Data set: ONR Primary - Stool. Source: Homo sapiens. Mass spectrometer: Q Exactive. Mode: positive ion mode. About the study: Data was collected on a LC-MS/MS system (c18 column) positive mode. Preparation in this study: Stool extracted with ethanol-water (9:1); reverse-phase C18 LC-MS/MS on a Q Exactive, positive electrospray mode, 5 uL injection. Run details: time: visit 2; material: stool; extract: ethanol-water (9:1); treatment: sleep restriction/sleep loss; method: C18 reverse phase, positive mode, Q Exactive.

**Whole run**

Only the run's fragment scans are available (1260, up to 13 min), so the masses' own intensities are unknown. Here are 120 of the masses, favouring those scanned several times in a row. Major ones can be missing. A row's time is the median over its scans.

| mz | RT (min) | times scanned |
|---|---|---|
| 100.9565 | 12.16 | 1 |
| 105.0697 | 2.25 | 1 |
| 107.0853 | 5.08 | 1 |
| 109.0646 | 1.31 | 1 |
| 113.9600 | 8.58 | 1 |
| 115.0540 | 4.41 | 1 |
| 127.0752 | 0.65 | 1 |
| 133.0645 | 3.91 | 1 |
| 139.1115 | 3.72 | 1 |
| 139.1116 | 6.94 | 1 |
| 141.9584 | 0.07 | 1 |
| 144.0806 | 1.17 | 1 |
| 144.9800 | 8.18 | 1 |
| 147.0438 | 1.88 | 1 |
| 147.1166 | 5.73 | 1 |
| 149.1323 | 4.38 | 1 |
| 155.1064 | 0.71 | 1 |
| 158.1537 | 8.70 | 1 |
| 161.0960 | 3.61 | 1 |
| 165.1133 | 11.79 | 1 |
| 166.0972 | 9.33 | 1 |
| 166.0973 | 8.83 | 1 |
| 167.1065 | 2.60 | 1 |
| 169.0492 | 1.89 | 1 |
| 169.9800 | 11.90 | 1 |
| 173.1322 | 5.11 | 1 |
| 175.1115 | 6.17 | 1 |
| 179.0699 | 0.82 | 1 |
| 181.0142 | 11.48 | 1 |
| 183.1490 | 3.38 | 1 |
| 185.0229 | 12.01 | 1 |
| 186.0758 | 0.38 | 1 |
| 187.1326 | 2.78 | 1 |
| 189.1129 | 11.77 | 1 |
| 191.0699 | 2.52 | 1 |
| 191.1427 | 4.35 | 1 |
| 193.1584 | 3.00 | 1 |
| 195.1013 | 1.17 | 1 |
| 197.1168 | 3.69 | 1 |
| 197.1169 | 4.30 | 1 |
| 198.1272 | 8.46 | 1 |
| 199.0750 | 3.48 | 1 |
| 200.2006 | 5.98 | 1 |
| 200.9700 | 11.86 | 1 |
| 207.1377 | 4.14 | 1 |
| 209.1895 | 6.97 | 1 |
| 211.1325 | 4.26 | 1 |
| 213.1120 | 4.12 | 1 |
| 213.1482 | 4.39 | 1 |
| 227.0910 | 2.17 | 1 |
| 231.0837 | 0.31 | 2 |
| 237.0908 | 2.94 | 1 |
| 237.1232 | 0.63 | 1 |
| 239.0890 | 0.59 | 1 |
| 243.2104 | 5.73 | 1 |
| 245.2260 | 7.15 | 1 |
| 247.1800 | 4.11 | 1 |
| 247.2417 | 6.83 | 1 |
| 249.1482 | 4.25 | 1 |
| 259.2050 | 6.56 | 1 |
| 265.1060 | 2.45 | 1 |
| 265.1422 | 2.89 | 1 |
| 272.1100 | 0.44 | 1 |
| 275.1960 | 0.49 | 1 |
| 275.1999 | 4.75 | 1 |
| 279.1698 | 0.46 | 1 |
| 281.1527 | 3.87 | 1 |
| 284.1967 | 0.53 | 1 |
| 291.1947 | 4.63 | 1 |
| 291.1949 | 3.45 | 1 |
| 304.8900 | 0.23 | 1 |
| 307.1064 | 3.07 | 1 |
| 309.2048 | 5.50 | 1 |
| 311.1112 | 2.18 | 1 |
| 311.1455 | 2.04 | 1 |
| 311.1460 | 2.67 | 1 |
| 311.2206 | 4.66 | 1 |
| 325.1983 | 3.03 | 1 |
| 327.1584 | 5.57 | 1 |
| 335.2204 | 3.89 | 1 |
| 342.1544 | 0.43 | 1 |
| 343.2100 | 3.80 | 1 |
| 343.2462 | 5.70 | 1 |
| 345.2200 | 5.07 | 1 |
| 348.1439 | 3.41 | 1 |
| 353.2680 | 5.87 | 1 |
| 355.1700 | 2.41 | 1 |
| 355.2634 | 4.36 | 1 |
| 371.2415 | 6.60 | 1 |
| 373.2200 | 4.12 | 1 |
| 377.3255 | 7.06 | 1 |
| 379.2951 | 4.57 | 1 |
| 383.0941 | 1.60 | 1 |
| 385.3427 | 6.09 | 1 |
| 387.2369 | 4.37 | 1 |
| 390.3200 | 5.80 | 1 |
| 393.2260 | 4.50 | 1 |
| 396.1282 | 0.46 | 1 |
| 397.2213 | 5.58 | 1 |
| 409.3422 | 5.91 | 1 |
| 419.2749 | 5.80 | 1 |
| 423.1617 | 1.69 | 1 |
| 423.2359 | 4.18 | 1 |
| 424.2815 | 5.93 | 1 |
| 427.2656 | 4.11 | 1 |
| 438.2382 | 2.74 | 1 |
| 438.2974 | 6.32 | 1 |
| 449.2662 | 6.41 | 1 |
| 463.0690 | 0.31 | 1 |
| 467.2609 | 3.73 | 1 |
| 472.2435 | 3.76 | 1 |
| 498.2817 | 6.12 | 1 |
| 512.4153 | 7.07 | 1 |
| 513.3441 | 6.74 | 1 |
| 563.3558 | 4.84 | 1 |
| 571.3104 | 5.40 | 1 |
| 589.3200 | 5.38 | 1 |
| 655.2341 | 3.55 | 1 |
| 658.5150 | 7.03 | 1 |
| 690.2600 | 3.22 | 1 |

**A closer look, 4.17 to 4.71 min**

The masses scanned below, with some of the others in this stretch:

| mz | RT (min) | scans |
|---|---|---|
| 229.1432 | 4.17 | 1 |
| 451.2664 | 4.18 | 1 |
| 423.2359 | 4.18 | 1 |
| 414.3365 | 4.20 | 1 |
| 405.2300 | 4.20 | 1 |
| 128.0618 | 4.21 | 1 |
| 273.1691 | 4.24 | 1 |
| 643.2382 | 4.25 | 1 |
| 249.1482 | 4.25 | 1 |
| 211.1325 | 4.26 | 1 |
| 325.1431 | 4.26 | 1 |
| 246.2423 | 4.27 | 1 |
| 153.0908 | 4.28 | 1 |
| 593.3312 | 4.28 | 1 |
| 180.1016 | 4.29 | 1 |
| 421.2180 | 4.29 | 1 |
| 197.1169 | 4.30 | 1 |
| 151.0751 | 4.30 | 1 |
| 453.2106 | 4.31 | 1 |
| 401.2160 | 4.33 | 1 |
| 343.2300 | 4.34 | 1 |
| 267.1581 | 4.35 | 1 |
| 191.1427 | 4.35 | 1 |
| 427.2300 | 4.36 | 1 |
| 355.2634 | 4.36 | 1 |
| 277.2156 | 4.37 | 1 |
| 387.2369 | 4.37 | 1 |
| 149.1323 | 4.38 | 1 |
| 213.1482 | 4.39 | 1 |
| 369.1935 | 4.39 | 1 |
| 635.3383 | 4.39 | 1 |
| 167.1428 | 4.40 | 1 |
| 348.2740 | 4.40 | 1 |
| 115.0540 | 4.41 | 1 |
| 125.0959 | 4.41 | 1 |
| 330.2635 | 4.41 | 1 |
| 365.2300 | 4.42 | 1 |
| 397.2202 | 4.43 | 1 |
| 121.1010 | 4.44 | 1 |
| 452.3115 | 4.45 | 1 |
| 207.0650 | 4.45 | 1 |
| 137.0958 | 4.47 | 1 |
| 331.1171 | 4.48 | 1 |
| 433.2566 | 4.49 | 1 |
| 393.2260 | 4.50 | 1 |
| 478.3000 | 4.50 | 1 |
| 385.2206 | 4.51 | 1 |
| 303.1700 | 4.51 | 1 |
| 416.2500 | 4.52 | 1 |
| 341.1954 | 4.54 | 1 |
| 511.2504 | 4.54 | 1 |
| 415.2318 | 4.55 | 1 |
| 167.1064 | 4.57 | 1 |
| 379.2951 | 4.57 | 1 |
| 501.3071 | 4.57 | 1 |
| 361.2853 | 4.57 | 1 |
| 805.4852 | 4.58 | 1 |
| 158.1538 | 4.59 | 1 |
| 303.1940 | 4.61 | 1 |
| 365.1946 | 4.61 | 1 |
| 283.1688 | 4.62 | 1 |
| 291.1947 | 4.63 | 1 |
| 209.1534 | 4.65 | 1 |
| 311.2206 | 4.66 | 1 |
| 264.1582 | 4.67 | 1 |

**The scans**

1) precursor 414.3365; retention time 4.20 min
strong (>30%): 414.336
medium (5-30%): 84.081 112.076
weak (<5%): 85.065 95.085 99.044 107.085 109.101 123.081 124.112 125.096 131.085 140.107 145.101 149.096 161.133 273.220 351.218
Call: Likely formula C27H43NO2 ([M+H]+, ion C27H44NO2+). Confidence 0.75.
Possible structures for C27H43NO2 [M+H]+ (probability):
- CC1=C2CC3C(CCC4CC(O)CCC43C)C2CCC12OC1CC(C)CNC1C2C 0.20
- CC1C=CC2(NC1)OC1CC3C4CCC5CC(O)CCC5(C)C4CCC3(C)C1C2C (in silico) 0.10
- CC1CN=C(C(=O)C(C)C2CCC3C4CCC5CC(O)CCC5(C)C4CCC23C)C1 0.03
- none of these 0.67

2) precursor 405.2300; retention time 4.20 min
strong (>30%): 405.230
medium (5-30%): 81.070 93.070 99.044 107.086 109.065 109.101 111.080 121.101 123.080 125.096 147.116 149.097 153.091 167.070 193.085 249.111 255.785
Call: Small ions: 121.101 C9H13+, 109.065 C7H9O+, 107.086 C8H11+, 99.044 C5H7O2+, 93.070 C7H9+. No confident formula. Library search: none.

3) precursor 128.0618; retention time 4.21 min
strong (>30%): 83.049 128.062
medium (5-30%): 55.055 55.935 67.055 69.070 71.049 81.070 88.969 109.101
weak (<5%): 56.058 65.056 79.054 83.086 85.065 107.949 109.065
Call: Small ions: 79.054 C6H7+, 67.055 C5H7+. No confident formula. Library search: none.

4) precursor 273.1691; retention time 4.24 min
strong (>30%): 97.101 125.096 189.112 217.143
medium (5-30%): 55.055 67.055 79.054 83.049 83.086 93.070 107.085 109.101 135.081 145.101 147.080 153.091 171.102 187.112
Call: Likely formula C14H24O5 ([M+H]+, ion C14H25O5+). Confidence 0.81.

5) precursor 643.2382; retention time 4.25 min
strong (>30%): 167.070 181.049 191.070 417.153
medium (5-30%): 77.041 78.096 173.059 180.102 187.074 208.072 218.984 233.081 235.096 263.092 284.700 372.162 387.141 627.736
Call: Likely formula C33H38O13 ([M+H]+, ion C33H39O13+). Confidence 0.89. Class: Furanoid lignans.

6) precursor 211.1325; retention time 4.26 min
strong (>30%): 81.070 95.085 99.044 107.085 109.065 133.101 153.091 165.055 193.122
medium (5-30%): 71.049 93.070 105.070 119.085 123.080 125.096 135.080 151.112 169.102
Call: Mass differences fit H2O to 193.122, C2H4O2 to 151.112. Likely formula C12H18O3 ([M+H]+, ion C12H19O3+). Confidence 0.77.

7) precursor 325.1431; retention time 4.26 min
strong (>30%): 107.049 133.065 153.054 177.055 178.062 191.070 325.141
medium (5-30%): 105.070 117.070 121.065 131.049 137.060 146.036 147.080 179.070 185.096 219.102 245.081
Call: Fragments: 133.065 C9H9O+, 107.049 C7H7O+. Ion formula C20H21O4+; adduct and structure open. Confidence 0.99.

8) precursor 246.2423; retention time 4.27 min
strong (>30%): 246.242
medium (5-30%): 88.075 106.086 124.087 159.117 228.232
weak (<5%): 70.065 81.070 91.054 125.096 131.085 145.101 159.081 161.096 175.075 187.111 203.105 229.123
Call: Mass differences fit H2O to 228.232. Assigned ions: 228.232 C14H30NO+, 106.086 C4H12NO2+, 88.075 C4H10NO+, 70.065 C4H8N+. Likely formula C14H31NO2 ([M+H]+, ion C14H32NO2+).

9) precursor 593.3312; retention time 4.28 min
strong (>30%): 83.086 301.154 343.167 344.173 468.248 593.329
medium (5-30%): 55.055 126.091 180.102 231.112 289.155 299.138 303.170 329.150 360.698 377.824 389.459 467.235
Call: Small ions: 126.091 C7H12NO+, 83.086 C6H11+, 55.055 C4H7+. No confident formula. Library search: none.

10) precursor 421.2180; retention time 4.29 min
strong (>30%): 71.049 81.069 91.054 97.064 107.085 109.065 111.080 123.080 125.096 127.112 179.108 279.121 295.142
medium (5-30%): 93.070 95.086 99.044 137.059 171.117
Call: Small ions: 125.096 C8H13O+, 123.080 C8H11O+, 109.065 C7H9O+, 107.085 C8H11+, 97.064 C6H9O+. No confident formula. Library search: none.

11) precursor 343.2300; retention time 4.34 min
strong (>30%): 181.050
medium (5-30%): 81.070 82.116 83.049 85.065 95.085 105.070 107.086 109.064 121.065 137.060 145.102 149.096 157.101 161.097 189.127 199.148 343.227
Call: Small ions: 137.060 C8H9O2+, 107.086 C8H11+, 95.085 C7H11+, 85.065 C5H9O+, 81.070 C6H9+. No confident formula. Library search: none.

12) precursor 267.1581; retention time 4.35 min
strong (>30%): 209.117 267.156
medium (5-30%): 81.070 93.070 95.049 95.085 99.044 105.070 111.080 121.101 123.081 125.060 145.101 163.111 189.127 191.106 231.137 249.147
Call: Mass differences fit H2O to 249.147, 2 H2O to 231.137, C6H10O4 to 121.101. Small ions: 125.060 C7H9O2+, 123.081 C8H11O+, 121.101 C9H13+, 95.085 C7H11+, 93.070 C7H9+. No confident formula. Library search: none.

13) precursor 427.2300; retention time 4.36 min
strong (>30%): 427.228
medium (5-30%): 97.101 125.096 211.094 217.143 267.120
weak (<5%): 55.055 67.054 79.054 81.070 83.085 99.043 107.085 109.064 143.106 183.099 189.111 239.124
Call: Best ion formula, uncertain: C20H36NaO8+.

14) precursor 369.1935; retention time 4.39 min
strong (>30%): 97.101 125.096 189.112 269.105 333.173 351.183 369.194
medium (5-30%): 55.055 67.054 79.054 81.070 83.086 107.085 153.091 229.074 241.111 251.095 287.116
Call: Mass differences fit H2O to 351.183, 2 H2O to 333.173. Candidate ion formulas, none certain: C16H33O7S+ 0.89; C19H30ClN2O3+ 0.11. If right, neutral C16H32O7S, [M+H]+. Under C16H33O7S+: fragment formulas: 351.183 C16H31O6S+, 333.173 C16H29O5S+, 269.105 C10H21O6S+, 189.112 C9H17O4+, 125.096 C8H13O+, 97.101 C7H13+. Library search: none.

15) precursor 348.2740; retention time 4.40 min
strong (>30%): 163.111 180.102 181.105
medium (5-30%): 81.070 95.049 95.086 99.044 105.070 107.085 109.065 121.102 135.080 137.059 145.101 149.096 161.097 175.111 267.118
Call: Best ion formula, uncertain: C18H38NO5+. A better scan would help confirm this. Confidence 0.84.

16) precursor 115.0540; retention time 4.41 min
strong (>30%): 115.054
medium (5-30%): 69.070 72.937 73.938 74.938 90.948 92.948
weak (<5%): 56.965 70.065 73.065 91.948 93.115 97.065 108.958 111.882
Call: Best ion formula, uncertain: C9H7+. Another ion of the same compound would help confirm this.

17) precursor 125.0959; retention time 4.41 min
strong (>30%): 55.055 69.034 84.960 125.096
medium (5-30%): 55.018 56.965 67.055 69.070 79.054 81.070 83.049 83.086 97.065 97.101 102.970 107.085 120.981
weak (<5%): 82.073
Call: Mass differences fit H2O to 107.085, C3H6 to 83.049, C2H6O to 79.054, C4H8 to 69.034. Likely formula C8H12O ([M+H]+, ion C8H13O+). Confidence 0.76.
Possible structures for C8H12O [M+H]+ (probability):
- 3,5-Dimethyl-2-cyclohexen-1-one, CC1=CC(=O)CC(C)C1 0.07
- 3,4-dimethylcyclohex-2-en-1-one, CC1=CC(=O)CCC1C 0.06
- 2,5-dimethylcyclohex-2-en-1-one, CC1=CCC(C)CC1=O 0.05
- none of these 0.82

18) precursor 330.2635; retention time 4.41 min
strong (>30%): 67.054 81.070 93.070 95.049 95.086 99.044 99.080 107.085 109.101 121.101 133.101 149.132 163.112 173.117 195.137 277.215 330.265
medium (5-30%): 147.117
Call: A weak lead: FA 18:2;O2, C18H32O4, [M+NH4]+. Confidence 0.51.

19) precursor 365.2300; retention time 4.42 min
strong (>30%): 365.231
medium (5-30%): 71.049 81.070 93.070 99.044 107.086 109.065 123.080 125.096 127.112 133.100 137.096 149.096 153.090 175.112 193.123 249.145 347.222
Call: Best ion formula, uncertain: C21H33O5+. A better scan would help confirm this. Confidence 0.86.

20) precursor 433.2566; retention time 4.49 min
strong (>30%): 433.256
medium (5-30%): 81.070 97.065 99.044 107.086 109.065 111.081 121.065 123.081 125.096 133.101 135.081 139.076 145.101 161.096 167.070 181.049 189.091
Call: Ion formula C25H37O6+; adduct and structure open. Confidence 0.94. Class: Steroids and steroid derivatives.

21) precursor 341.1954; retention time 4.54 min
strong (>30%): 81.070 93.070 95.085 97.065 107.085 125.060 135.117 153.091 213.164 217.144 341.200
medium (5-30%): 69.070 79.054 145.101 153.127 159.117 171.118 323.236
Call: Fragment formulas: 135.117 C10H15+, 125.060 C7H9O2+, 107.085 C8H11+, 97.065 C6H9O+, 93.070 C7H9+, 81.070 C6H9+. Best ion formula, uncertain: C18H29O6+. Confidence 0.89.

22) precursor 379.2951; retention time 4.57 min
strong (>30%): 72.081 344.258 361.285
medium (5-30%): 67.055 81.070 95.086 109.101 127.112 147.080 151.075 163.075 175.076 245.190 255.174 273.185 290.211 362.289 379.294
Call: Likely formula C22H38N2O3 ([M+H]+, ion C22H39N2O3+). Confidence 0.88.

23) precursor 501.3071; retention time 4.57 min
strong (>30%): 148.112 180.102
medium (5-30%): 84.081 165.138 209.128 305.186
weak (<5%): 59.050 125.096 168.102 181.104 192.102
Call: Small ions: 165.138 C10H17N2+, 148.112 C10H14N+, 84.081 C5H10N+. No confident formula. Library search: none.

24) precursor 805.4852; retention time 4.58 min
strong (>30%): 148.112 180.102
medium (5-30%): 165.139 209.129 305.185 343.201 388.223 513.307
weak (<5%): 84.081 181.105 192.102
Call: Small ions: 165.139 C10H17N2+, 148.112 C10H14N+. No confident formula. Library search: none.

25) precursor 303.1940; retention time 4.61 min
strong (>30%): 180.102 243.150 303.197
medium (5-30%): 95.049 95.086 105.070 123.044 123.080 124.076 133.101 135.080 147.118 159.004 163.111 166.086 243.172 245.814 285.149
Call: Best ion formula, uncertain: C19H27O3+. A better scan would help confirm this.

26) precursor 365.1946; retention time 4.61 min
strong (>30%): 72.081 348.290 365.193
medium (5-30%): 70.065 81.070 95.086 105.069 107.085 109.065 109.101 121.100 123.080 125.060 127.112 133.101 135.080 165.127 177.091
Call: Small ions: 123.080 C8H11O+, 107.085 C8H11+, 95.086 C7H11+, 81.070 C6H9+, 72.081 C4H10N+. No confident formula. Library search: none.

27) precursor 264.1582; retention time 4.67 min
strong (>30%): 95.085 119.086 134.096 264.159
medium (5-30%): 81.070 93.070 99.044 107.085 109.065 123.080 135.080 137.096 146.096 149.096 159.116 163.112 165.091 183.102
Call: Best ion formula, uncertain: C15H22NO3+. Confidence 0.80.

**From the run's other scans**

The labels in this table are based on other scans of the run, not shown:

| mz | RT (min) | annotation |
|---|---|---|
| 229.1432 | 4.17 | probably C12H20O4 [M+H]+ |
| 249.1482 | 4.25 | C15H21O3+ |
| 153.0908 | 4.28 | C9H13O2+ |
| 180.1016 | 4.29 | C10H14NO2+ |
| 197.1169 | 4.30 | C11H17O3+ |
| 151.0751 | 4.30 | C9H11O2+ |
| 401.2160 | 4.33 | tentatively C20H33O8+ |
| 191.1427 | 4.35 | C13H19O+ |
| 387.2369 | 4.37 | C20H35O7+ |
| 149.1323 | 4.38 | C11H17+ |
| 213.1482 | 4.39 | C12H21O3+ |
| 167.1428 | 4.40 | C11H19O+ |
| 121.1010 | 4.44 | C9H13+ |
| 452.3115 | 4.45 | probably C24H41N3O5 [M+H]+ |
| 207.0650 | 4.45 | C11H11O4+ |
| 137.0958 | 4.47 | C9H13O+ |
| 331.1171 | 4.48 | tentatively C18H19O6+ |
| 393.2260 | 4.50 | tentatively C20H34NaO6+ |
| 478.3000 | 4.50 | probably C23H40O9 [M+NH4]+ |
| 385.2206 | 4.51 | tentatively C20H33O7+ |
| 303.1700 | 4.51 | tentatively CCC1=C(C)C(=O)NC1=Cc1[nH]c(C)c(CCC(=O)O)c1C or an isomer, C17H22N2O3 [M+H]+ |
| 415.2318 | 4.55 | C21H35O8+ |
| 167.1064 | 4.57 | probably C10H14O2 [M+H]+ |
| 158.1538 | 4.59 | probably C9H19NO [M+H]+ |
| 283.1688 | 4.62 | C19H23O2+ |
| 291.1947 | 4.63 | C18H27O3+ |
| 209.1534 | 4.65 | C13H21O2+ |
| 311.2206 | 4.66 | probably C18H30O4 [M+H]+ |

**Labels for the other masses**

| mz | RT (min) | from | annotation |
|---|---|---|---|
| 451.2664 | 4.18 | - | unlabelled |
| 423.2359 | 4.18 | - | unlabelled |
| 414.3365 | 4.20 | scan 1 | probably C27H43NO2 [M+H]+ |
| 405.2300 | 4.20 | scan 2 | unlabelled |
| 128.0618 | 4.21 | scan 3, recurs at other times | unlabelled (perhaps background, or a peak's tail) |
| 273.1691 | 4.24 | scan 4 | probably C14H24O5 [M+H]+ |
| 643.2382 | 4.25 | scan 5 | probably C33H38O13 [M+H]+ |
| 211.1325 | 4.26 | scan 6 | probably C12H18O3 [M+H]+ |
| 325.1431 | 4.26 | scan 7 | C20H21O4+ |
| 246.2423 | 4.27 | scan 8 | probably C14H31NO2 [M+H]+ |
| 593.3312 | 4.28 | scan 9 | unlabelled |
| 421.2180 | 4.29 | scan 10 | unlabelled |
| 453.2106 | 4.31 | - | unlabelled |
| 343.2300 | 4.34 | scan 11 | unlabelled |
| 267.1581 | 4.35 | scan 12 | unlabelled |
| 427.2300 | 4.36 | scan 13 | tentatively C20H36NaO8+ |
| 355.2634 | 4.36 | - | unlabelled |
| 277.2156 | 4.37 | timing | probably [M+H-2H2O]+ of the molecule that gives 330.2635 (tentatively FA 18:2;O2) |
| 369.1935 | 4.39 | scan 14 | unlabelled |
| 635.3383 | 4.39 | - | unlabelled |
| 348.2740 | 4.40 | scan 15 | tentatively C18H38NO5+ |
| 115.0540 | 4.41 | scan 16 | tentatively C9H7+ |
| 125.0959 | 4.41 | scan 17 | probably C8H12O [M+H]+ |
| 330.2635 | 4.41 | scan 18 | tentatively FA 18:2;O2, C18H32O4 [M+NH4]+ |
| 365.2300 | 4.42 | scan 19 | tentatively C21H33O5+ |
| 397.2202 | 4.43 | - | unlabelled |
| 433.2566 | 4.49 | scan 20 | C25H37O6+ |
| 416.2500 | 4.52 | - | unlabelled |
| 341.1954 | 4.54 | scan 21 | tentatively C18H29O6+ |
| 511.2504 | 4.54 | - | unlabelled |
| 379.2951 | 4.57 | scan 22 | probably C22H38N2O3 [M+H]+ |
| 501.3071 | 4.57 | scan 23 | unlabelled |
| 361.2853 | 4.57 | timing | probably [M+H-H2O]+ of the molecule that gives 379.2951 (C22H38N2O3) |
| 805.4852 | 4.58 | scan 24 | unlabelled |
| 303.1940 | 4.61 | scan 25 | tentatively C19H27O3+ |
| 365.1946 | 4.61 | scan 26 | unlabelled |
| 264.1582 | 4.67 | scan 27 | tentatively C15H22NO3+ |

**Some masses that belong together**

- At 4.41 min, 2 masses probably come from one molecule, tentatively FA 18:2;O2 (C18H32O4): 330.2635 [M+NH4]+ and 277.2156 [M+H-2H2O]+.
- At 4.57 min, 2 masses probably come from one molecule, C22H38N2O3: 379.2951 [M+H]+ and 361.2853 [M+H-H2O]+.